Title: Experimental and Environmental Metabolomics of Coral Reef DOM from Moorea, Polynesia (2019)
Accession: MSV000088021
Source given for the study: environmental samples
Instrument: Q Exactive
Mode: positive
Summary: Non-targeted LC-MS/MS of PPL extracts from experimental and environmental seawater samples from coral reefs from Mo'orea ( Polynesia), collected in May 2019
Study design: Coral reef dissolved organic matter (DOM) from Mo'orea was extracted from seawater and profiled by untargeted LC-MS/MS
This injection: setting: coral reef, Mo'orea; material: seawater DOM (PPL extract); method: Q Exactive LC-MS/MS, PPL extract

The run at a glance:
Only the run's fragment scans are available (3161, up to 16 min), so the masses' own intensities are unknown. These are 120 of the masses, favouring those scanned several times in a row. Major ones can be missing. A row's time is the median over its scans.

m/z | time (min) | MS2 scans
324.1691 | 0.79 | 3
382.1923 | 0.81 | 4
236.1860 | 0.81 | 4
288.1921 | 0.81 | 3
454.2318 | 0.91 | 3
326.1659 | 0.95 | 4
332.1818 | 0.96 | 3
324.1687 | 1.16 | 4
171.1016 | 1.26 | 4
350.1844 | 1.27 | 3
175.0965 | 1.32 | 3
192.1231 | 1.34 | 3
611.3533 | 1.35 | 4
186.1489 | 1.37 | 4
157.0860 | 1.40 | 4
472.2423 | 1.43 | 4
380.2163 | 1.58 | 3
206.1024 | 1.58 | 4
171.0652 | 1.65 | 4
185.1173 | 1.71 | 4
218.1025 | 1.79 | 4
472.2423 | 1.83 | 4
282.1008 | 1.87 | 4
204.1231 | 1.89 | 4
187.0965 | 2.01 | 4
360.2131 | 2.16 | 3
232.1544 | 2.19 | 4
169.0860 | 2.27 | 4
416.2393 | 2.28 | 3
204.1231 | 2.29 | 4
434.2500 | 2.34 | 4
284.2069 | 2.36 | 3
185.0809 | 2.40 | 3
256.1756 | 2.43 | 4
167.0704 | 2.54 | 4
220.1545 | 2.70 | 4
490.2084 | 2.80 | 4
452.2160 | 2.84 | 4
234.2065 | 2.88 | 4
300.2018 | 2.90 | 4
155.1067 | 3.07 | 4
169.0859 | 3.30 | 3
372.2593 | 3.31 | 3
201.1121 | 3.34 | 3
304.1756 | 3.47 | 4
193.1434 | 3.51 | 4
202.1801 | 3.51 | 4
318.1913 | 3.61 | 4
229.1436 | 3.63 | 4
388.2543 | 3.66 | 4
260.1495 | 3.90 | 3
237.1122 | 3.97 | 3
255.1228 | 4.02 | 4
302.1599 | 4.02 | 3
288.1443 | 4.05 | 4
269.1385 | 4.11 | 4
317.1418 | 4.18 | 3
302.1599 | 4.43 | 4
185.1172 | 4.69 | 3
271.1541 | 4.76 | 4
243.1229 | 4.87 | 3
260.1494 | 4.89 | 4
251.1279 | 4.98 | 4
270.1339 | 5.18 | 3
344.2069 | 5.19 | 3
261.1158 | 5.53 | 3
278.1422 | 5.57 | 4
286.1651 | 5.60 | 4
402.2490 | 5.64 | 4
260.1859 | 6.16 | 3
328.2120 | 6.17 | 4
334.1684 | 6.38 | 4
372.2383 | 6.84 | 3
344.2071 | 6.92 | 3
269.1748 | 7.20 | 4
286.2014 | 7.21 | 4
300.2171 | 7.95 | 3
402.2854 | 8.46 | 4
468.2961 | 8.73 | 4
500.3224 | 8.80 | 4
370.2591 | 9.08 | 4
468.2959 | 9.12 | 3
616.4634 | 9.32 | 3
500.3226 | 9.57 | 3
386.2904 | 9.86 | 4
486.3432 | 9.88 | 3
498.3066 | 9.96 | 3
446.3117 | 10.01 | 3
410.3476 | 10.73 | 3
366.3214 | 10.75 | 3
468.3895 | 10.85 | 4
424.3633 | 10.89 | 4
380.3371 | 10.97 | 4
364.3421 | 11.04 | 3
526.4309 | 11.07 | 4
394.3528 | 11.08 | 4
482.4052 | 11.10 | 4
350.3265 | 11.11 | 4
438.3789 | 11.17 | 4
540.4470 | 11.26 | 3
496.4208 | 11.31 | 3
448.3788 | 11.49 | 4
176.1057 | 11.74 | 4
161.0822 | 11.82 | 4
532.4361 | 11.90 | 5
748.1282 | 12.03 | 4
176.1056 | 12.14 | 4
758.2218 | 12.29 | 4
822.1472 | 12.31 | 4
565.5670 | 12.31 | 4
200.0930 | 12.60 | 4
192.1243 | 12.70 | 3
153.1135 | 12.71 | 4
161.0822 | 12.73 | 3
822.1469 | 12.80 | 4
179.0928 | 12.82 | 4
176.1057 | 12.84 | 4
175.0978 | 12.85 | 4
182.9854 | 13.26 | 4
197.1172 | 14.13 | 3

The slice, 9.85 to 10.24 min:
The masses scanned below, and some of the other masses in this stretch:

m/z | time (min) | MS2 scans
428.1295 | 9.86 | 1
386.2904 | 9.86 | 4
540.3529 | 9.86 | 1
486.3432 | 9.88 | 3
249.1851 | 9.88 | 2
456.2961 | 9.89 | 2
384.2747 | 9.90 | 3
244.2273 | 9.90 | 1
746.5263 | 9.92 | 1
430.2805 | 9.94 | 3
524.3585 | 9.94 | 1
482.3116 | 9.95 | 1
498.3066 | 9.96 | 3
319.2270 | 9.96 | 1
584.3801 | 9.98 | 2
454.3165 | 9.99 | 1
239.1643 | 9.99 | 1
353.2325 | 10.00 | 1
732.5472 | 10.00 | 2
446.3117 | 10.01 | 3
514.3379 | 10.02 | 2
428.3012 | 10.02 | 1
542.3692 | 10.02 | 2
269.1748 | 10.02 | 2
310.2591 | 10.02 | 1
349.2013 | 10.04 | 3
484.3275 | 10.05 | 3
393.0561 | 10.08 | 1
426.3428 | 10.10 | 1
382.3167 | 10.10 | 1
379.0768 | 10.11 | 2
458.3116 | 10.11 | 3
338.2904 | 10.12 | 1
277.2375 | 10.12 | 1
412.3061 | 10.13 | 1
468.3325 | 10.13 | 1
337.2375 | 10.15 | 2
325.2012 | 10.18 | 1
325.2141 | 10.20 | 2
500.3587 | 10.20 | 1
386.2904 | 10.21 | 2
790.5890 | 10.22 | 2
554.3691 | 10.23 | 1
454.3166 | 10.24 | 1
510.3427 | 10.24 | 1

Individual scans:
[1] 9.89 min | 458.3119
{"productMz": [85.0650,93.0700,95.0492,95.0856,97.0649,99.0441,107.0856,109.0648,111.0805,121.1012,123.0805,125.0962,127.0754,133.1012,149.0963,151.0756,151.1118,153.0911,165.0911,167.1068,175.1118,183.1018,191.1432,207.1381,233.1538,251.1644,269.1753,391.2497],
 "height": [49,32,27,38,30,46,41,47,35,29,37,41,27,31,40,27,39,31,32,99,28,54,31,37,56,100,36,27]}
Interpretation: Ion C24H44NO7+, likely [M+NH4]+ of C24H40O7; structure open.
Fragment ions:
- 269.1753: C15H25O4+ (loss of C9H19NO3)
- 251.1644: C15H23O3+
- 233.1538: C15H21O2+
- 207.1381: C13H19O2+
- 191.1432: C13H19O+
- 183.1018: C10H15O3+
- 175.1118: C12H15O+
- 167.1068: C10H15O2+
- 165.0911: C10H13O2+
- 153.0911: C9H13O2+
- 151.1118: C10H15O+
- 151.0756: C9H11O2+
- 127.0754: C7H11O2+
- 125.0962: C8H13O+
- 111.0805: C7H11O+
- 109.0648: C7H9O+
- 107.0856: C8H11+
- 99.0441: C5H7O2+
- 97.0649: C6H9O+
- 95.0856: C7H11+
- 95.0492: C6H7O+
- 93.0700: C7H9+
- 85.0650: C5H9O+

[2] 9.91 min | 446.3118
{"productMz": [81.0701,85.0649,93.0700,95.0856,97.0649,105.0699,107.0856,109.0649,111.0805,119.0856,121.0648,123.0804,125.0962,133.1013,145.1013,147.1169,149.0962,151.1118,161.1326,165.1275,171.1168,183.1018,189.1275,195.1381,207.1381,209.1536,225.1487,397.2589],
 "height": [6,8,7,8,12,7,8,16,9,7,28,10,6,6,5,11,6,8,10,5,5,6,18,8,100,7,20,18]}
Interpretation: Ion C23H44NO7+, likely [M+NH4]+ of C23H40O7; structure open.
Fragment ions:
- 397.2589: C22H37O6+
- 225.1487: C13H21O3+
- 209.1536: C13H21O2+
- 207.1381: C13H19O2+
- 195.1381: C12H19O2+
- 189.1275: C13H17O+
- 183.1018: C10H15O3+
- 171.1168: C13H15+
- 165.1275: C11H17O+
- 161.1326: C12H17+
- 151.1118: C10H15O+
- 147.1169: C11H15+
- 125.0962: C8H13O+
- 121.0648: C8H9O+
- 119.0856: C9H11+
- 111.0805: C7H11O+
- 109.0649: C7H9O+
- 107.0856: C8H11+
- 105.0699: C8H9+
- 97.0649: C6H9O+
- 95.0856: C7H11+
- 93.0700: C7H9+
- 85.0649: C5H9O+
- 81.0701: C6H9+

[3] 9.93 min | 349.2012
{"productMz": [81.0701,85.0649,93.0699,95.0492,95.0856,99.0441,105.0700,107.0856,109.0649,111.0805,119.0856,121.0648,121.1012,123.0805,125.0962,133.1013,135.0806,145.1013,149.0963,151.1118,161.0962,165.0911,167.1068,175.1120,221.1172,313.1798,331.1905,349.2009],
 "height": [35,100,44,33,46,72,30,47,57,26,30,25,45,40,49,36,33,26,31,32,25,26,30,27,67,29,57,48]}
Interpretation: Ion formula C20H29O5+; adduct and structure open.
Fragment ions:
- 349.2009: C20H29O5+ precursor
- 331.1905: C20H27O4+ (loss of H2O)
- 313.1798: C20H25O3+ (loss of 2 H2O)
- 221.1172: C13H17O3+ (loss of C7H12O2)
- 175.1120: C12H15O+ (loss of C8H14O4)
- 167.1068: C10H15O2+ (loss of C10H14O3)
- 165.0911: C10H13O2+ (loss of C10H16O3)
- 161.0962: C11H13O+ (loss of C9H16O4)
- 151.1118: C10H15O+ (loss of C10H14O4)
- 125.0962: C8H13O+
- 121.0648: C8H9O+
- 119.0856: C9H11+
- 111.0805: C7H11O+
- 109.0649: C7H9O+
- 107.0856: C8H11+
- 105.0700: C8H9+
- 99.0441: C5H7O2+
- 95.0856: C7H11+
- 95.0492: C6H7O+
- 93.0699: C7H9+
- 85.0649: C5H9O+
- 81.0701: C6H9+

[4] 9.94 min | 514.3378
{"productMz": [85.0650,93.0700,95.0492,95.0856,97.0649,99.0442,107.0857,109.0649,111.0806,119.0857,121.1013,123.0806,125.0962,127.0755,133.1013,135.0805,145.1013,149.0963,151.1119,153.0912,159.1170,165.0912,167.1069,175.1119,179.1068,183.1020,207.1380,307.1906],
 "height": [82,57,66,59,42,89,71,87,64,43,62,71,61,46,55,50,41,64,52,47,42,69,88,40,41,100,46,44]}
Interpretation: Ion C27H48NO8+, likely [M+NH4]+ of C27H44O8; structure open.
Fragment ions:
- 307.1906: C18H27O4+
- 207.1380: C13H19O2+
- 183.1020: C10H15O3+
- 179.1068: C11H15O2+
- 175.1119: C12H15O+
- 167.1069: C10H15O2+
- 165.0912: C10H13O2+
- 159.1170: C12H15+
- 153.0912: C9H13O2+
- 151.1119: C10H15O+
- 127.0755: C7H11O2+
- 125.0962: C8H13O+
- 119.0857: C9H11+
- 111.0806: C7H11O+
- 109.0649: C7H9O+
- 107.0857: C8H11+
- 99.0442: C5H7O2+
- 97.0649: C6H9O+
- 95.0856: C7H11+
- 95.0492: C6H7O+
- 93.0700: C7H9+
- 85.0650: C5H9O+

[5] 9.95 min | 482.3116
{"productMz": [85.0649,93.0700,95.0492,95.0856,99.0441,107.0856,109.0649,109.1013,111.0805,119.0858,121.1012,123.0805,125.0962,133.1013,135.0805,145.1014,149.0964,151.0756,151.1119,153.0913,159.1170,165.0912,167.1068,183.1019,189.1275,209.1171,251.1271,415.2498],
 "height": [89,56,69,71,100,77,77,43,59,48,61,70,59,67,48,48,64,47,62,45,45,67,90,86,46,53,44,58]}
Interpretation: Ion C26H44NO7+, likely [M+NH4]+ of C26H40O7; structure open.
Fragment ions:
- 251.1271: C14H19O4+
- 209.1171: C12H17O3+
- 189.1275: C13H17O+
- 183.1019: C10H15O3+
- 167.1068: C10H15O2+
- 165.0912: C10H13O2+
- 159.1170: C12H15+
- 153.0913: C9H13O2+
- 151.1119: C10H15O+
- 151.0756: C9H11O2+
- 125.0962: C8H13O+
- 119.0858: C9H11+
- 111.0805: C7H11O+
- 109.1013: C8H13+
- 109.0649: C7H9O+
- 107.0856: C8H11+
- 99.0441: C5H7O2+
- 95.0856: C7H11+
- 95.0492: C6H7O+
- 93.0700: C7H9+
- 85.0649: C5H9O+

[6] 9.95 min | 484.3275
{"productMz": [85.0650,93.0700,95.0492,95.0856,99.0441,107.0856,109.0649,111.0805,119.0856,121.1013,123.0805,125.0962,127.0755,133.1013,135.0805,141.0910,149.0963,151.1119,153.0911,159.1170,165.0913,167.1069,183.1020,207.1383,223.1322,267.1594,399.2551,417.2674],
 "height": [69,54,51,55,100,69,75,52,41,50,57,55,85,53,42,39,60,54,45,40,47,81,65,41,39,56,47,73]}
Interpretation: Ion C26H46NO7+, likely [M+NH4]+ of C26H42O7; structure open.
Fragment ions:
- 267.1594: C15H23O4+
- 223.1322: C13H19O3+
- 207.1383: C13H19O2+
- 183.1020: C10H15O3+
- 167.1069: C10H15O2+
- 165.0913: C10H13O2+
- 159.1170: C12H15+
- 153.0911: C9H13O2+
- 151.1119: C10H15O+
- 141.0910: C8H13O2+
- 127.0755: C7H11O2+
- 125.0962: C8H13O+
- 119.0856: C9H11+
- 111.0805: C7H11O+
- 109.0649: C7H9O+
- 107.0856: C8H11+
- 99.0441: C5H7O2+
- 95.0856: C7H11+
- 95.0492: C6H7O+
- 93.0700: C7H9+
- 85.0650: C5H9O+

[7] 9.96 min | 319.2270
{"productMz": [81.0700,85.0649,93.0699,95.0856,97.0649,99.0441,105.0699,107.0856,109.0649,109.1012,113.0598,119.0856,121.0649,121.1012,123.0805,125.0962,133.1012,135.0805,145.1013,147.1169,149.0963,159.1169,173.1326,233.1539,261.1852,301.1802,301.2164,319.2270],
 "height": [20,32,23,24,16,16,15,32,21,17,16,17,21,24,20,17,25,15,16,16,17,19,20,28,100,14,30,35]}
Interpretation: Ion formula C20H31O3+; adduct and structure open.
Fragment ions:
- 319.2270: C20H31O3+ precursor
- 301.2164: C20H29O2+ (loss of H2O)
- 261.1852: C17H25O2+ (loss of C3H6O)
- 233.1539: C15H21O2+ (loss of C5H10O)
- 173.1326: C13H17+ (loss of C7H14O3)
- 159.1169: C12H15+ (loss of C8H16O3)
- 147.1169: C11H15+ (loss of C9H16O3)
- 125.0962: C8H13O+ (loss of C12H18O2)
- 121.0649: C8H9O+ (loss of C12H22O2)
- 119.0856: C9H11+
- 113.0598: C6H9O2+
- 109.1012: C8H13+
- 109.0649: C7H9O+
- 107.0856: C8H11+
- 105.0699: C8H9+
- 99.0441: C5H7O2+
- 97.0649: C6H9O+
- 95.0856: C7H11+
- 93.0699: C7H9+
- 85.0649: C5H9O+
- 81.0700: C6H9+

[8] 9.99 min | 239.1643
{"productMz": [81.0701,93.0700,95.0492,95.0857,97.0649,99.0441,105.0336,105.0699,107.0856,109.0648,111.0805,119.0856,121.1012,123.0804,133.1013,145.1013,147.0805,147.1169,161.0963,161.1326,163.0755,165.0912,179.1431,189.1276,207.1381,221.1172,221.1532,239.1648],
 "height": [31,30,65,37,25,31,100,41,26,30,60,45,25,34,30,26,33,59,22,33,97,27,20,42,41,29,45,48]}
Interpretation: Ion formula C14H23O3+; adduct and structure open.
Fragment ions:
- 239.1648: C14H23O3+ precursor
- 221.1532: C14H21O2+ (loss of H2O)
- 207.1381: C13H19O2+ (loss of CH4O)
- 189.1276: C13H17O+
- 179.1431: C12H19O+ (loss of C2H4O2)
- 165.0912: C10H13O2+ (loss of C4H10O)
- 161.1326: C12H17+ (loss of C2H6O3)
- 161.0963: C11H13O+
- 147.1169: C11H15+ (loss of C3H8O3)
- 119.0856: C9H11+ (loss of C5H12O3)
- 111.0805: C7H11O+ (loss of C7H12O2)
- 109.0648: C7H9O+ (loss of C7H14O2)
- 107.0856: C8H11+ (loss of C6H12O3)
- 105.0699: C8H9+ (loss of C6H14O3)
- 105.0336: C7H5O+
- 99.0441: C5H7O2+ (loss of C9H16O)
- 97.0649: C6H9O+ (loss of C8H14O2)
- 95.0857: C7H11+ (loss of C7H12O3)
- 95.0492: C6H7O+ (loss of C8H16O2)
- 93.0700: C7H9+ (loss of C7H14O3)
- 81.0701: C6H9+ (loss of C8H14O3)

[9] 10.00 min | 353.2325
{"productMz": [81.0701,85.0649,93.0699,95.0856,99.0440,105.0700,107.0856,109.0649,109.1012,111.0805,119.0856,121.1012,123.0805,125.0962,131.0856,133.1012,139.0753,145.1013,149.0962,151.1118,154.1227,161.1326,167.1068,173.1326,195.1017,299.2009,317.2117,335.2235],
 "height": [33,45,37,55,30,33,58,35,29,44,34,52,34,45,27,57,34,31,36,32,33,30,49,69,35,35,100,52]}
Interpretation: Ion formula C20H33O5+; adduct and structure open.
Fragment ions:
- 317.2117: C20H29O3+ (loss of 2 H2O)
- 299.2009: C20H27O2+ (loss of 3 H2O)
- 195.1017: C11H15O3+ (loss of C9H18O2)
- 173.1326: C13H17+ (loss of C7H16O5)
- 167.1068: C10H15O2+ (loss of C10H18O3)
- 161.1326: C12H17+ (loss of C8H16O5)
- 151.1118: C10H15O+
- 139.0753: C8H11O2+
- 131.0856: C10H11+
- 125.0962: C8H13O+
- 119.0856: C9H11+
- 111.0805: C7H11O+
- 109.1012: C8H13+
- 109.0649: C7H9O+
- 107.0856: C8H11+
- 105.0700: C8H9+
- 99.0440: C5H7O2+
- 95.0856: C7H11+
- 93.0699: C7H9+
- 85.0649: C5H9O+
- 81.0701: C6H9+

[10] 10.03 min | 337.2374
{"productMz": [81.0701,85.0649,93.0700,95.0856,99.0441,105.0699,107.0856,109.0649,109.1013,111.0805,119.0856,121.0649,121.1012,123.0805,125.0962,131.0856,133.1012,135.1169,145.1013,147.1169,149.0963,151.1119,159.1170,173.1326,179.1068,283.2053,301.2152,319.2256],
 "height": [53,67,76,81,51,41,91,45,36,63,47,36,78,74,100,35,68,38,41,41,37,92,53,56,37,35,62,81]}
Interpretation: Ion formula C20H33O4+; adduct and structure open.
Fragment ions:
- 283.2053: C20H27O+ (loss of 3 H2O)
- 179.1068: C11H15O2+ (loss of C9H18O2)
- 173.1326: C13H17+ (loss of C7H16O4)
- 159.1170: C12H15+ (loss of C8H18O4)
- 151.1119: C10H15O+ (loss of C10H18O3)
- 147.1169: C11H15+ (loss of C9H18O4)
- 135.1169: C10H15+
- 131.0856: C10H11+
- 125.0962: C8H13O+
- 121.0649: C8H9O+
- 119.0856: C9H11+
- 111.0805: C7H11O+
- 109.1013: C8H13+
- 109.0649: C7H9O+
- 107.0856: C8H11+
- 105.0699: C8H9+
- 99.0441: C5H7O2+
- 95.0856: C7H11+
- 93.0700: C7H9+
- 85.0649: C5H9O+
- 81.0701: C6H9+

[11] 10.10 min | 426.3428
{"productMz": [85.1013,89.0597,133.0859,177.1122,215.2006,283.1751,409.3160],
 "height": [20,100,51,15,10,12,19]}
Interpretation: Ion C21H48NO7+, likely [M+NH4]+ of C21H44O7; structure open. Likely class: Organooxygen compounds.
Ranked candidates for C21H44O7 [M+NH4]+:
- CCCCCCCCCOCCOCCOCCOCCOCCOCCO: 49%
- not listed: 51%
Fragment ions:
- 409.3160: C21H45O7+ (loss of NH3)
- 283.1751: C12H27O7+ (loss of C9H21N)
- 215.2006: C13H27O2+
- 177.1122: C8H17O4+
- 89.0597: C4H9O2+
- 85.1013: C6H13+

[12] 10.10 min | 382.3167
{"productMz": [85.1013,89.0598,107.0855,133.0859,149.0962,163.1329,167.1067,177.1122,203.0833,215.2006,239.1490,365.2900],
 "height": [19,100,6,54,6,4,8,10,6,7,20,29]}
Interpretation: Ion C19H44NO6+, likely [M+NH4]+ of C19H40O6; structure open. Likely class: Organooxygen compounds.
Fragment ions:
- 365.2900: C19H41O6+ (loss of NH3)
- 239.1490: C10H23O6+ (loss of C9H21N)
- 177.1122: C8H17O4+
- 167.1067: C10H15O2+
- 163.1329: C8H19O3+
- 107.0855: C8H11+
- 89.0598: C4H9O2+
- 85.1013: C6H13+

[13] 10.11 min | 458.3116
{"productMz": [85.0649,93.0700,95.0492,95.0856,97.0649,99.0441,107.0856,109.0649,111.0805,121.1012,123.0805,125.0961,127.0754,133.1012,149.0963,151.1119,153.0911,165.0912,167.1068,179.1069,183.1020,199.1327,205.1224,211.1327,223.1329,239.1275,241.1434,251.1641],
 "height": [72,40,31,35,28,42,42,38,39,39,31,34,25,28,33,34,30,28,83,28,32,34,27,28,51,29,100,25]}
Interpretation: Ion C24H44NO7+, likely [M+NH4]+ of C24H40O7; structure open.
Fragment ions:
- 251.1641: C15H23O3+
- 241.1434: C13H21O4+
- 239.1275: C13H19O4+
- 223.1329: C13H19O3+
- 211.1327: C12H19O3+
- 205.1224: C13H17O2+
- 199.1327: C11H19O3+
- 183.1020: C10H15O3+
- 179.1069: C11H15O2+
- 167.1068: C10H15O2+
- 165.0912: C10H13O2+
- 153.0911: C9H13O2+
- 151.1119: C10H15O+
- 127.0754: C7H11O2+
- 125.0961: C8H13O+
- 111.0805: C7H11O+
- 109.0649: C7H9O+
- 107.0856: C8H11+
- 99.0441: C5H7O2+
- 97.0649: C6H9O+
- 95.0856: C7H11+
- 95.0492: C6H7O+
- 93.0700: C7H9+
- 85.0649: C5H9O+

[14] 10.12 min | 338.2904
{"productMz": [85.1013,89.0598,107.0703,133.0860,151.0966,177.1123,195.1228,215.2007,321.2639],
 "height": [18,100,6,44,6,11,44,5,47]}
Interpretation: Ion C17H40NO5+, likely [M+NH4]+ of C17H36O5; structure open.
Ranked candidates for C17H36O5 [M+NH4]+:
- 2-[2-[2-(2-nonoxyethoxy)ethoxy]ethoxy]ethanol, CCCCCCCCCOCCOCCOCCOCCO: 34%
- 2-[2-[2-[2-(7-methyloctoxy)ethoxy]ethoxy]ethoxy]ethanol, CC(C)CCCCCCOCCOCCOCCOCCO: 6%
- not listed: 60%
Fragment ions:
- 321.2639: C17H37O5+ (loss of NH3)
- 195.1228: C8H19O5+ (loss of C9H21N)
- 151.0966: C6H15O4+ (loss of C11H25NO)
- 107.0703: C4H11O3+
- 85.1013: C6H13+

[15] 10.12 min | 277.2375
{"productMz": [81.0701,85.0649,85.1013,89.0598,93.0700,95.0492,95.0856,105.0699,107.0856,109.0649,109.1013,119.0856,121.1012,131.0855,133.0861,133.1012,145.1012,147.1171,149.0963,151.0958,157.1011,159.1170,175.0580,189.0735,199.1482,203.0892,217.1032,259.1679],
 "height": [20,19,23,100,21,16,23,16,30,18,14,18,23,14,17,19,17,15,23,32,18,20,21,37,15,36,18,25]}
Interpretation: Ion C15H33O4+, likely [M+H]+ of C15H32O4; structure open.
Ranked candidates for C15H32O4 [M+H]+:
- 2-[2-(2-nonoxyethoxy)ethoxy]ethanol, CCCCCCCCCOCCOCCOCCO: 16%
- not listed: 84%
Fragment ions:
- 151.0958: C6H15O4+ (loss of C9H18)
- 147.1171: C11H15+
- 119.0856: C9H11+
- 109.1013: C8H13+
- 109.0649: C7H9O+
- 107.0856: C8H11+
- 105.0699: C8H9+
- 95.0856: C7H11+
- 95.0492: C6H7O+
- 93.0700: C7H9+
- 85.1013: C6H13+ (loss of C9H20O4)
- 85.0649: C5H9O+
- 81.0701: C6H9+

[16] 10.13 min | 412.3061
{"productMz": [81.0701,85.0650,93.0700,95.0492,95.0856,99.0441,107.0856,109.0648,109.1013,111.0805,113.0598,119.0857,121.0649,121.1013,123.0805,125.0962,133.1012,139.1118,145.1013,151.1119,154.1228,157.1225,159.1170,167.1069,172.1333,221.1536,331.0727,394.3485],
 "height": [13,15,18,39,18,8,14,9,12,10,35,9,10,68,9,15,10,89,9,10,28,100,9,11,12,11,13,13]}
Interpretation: Ion formula C23H42NO5+; adduct and structure open.
Fragment ions:
- 221.1536: C14H21O2+ (loss of C9H21NO3)
- 172.1333: C9H18NO2+
- 167.1069: C10H15O2+
- 159.1170: C12H15+
- 157.1225: C9H17O2+
- 154.1228: C9H16NO+
- 151.1119: C10H15O+
- 139.1118: C9H15O+
- 125.0962: C8H13O+
- 121.0649: C8H9O+
- 119.0857: C9H11+
- 113.0598: C6H9O2+
- 111.0805: C7H11O+
- 109.1013: C8H13+
- 109.0648: C7H9O+
- 107.0856: C8H11+
- 99.0441: C5H7O2+
- 95.0856: C7H11+
- 95.0492: C6H7O+
- 93.0700: C7H9+
- 85.0650: C5H9O+
- 81.0701: C6H9+

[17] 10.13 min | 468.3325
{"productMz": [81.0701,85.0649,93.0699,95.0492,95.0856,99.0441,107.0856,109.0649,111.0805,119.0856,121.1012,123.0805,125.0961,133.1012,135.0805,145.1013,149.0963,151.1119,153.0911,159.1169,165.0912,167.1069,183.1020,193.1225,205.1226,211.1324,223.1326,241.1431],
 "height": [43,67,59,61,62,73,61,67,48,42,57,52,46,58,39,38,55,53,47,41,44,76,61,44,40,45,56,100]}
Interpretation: Ion formula probably C26H46NO6+.
Fragment ions:
- 241.1431: C13H21O4+
- 223.1326: C13H19O3+
- 211.1324: C12H19O3+
- 205.1226: C13H17O2+
- 193.1225: C12H17O2+
- 183.1020: C10H15O3+
- 167.1069: C10H15O2+
- 165.0912: C10H13O2+
- 159.1169: C12H15+
- 153.0911: C9H13O2+
- 151.1119: C10H15O+
- 125.0961: C8H13O+
- 119.0856: C9H11+
- 111.0805: C7H11O+
- 109.0649: C7H9O+
- 107.0856: C8H11+
- 99.0441: C5H7O2+
- 95.0856: C7H11+
- 95.0492: C6H7O+
- 93.0699: C7H9+
- 85.0649: C5H9O+
- 81.0701: C6H9+

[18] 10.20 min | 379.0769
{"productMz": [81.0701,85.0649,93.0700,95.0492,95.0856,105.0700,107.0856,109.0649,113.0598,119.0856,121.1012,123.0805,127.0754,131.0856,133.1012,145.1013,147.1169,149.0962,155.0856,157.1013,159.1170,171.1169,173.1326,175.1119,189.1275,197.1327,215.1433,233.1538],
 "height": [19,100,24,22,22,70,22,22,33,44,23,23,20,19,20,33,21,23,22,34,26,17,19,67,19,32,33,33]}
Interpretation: Fragments with one fitting formula: 173.1326 C13H17+, 171.1169 C13H15+, 159.1170 C12H15+, 157.1013 C12H13+, 155.0856 C12H11+, 147.1169 C11H15+, 131.0856 C10H11+, 127.0754 C7H11O2+, 119.0856 C9H11+, 113.0598 C6H9O2+, 109.0649 C7H9O+, 107.0856 C8H11+, 105.0700 C8H9+, 95.0856 C7H11+, 95.0492 C6H7O+, 93.0700 C7H9+, 85.0649 C5H9O+, 81.0701 C6H9+. Tentative formulas, best first: C16H20BrN4O2+, score 0.29. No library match.

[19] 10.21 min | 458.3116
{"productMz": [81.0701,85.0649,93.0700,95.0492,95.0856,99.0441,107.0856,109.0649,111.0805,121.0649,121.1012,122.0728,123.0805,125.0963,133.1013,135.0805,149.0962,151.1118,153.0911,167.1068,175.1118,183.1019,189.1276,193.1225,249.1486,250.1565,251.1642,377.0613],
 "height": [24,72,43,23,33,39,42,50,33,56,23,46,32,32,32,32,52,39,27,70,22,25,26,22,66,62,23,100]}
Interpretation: Ion formula probably C24H44NO7+.
Fragment ions:
- 251.1642: C15H23O3+
- 250.1565: C15H22O3+•
- 249.1486: C15H21O3+
- 193.1225: C12H17O2+
- 189.1276: C13H17O+
- 183.1019: C10H15O3+
- 175.1118: C12H15O+
- 167.1068: C10H15O2+
- 153.0911: C9H13O2+
- 151.1118: C10H15O+
- 125.0963: C8H13O+
- 122.0728: C8H10O+•
- 121.0649: C8H9O+
- 111.0805: C7H11O+
- 109.0649: C7H9O+
- 107.0856: C8H11+
- 99.0441: C5H7O2+
- 95.0856: C7H11+
- 95.0492: C6H7O+
- 93.0700: C7H9+
- 85.0649: C5H9O+
- 81.0701: C6H9+

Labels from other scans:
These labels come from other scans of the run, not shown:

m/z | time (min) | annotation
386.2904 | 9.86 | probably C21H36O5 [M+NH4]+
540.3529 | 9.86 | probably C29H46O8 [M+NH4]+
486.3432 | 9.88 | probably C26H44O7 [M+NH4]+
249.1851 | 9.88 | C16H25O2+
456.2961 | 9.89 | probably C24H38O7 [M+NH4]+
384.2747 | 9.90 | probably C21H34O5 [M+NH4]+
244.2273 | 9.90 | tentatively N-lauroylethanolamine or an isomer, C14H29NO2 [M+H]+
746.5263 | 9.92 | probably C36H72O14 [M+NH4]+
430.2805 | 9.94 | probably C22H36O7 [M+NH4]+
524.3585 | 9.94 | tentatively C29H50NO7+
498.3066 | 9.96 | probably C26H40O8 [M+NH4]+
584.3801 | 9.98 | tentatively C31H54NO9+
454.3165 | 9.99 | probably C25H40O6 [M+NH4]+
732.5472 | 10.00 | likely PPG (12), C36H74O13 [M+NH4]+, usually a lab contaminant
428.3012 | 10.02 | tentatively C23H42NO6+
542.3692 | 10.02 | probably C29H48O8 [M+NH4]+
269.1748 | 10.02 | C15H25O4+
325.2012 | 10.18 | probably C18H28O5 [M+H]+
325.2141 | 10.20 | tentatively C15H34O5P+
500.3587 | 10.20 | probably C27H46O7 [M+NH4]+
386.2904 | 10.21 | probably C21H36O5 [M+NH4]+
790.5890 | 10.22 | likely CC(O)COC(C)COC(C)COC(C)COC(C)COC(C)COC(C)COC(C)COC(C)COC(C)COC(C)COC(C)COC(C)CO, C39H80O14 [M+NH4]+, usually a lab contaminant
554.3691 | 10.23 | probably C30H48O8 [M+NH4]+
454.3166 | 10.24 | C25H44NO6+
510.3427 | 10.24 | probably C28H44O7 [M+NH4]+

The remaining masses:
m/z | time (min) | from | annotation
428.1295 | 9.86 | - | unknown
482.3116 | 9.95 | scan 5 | probably C26H40O7 [M+NH4]+
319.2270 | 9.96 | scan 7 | C20H31O3+
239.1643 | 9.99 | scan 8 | C14H23O3+
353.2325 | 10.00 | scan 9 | C20H33O5+
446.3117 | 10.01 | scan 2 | probably C23H40O7 [M+NH4]+
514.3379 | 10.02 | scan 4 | probably C27H44O8 [M+NH4]+
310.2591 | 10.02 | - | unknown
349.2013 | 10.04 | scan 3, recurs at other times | C20H29O5+ (perhaps background, or a peak's tail)
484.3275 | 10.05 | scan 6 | probably C26H42O7 [M+NH4]+
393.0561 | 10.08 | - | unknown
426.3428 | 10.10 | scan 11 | probably C21H44O7 [M+NH4]+
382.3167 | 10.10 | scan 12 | probably C19H40O6 [M+NH4]+
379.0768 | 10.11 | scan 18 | unknown
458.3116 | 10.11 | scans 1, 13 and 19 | probably C24H40O7 [M+NH4]+
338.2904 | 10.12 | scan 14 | probably C17H36O5 [M+NH4]+
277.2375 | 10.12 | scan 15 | probably C15H32O4 [M+H]+
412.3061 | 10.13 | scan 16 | C23H42NO5+
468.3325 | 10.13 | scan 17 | tentatively C26H46NO6+
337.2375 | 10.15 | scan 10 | C20H33O4+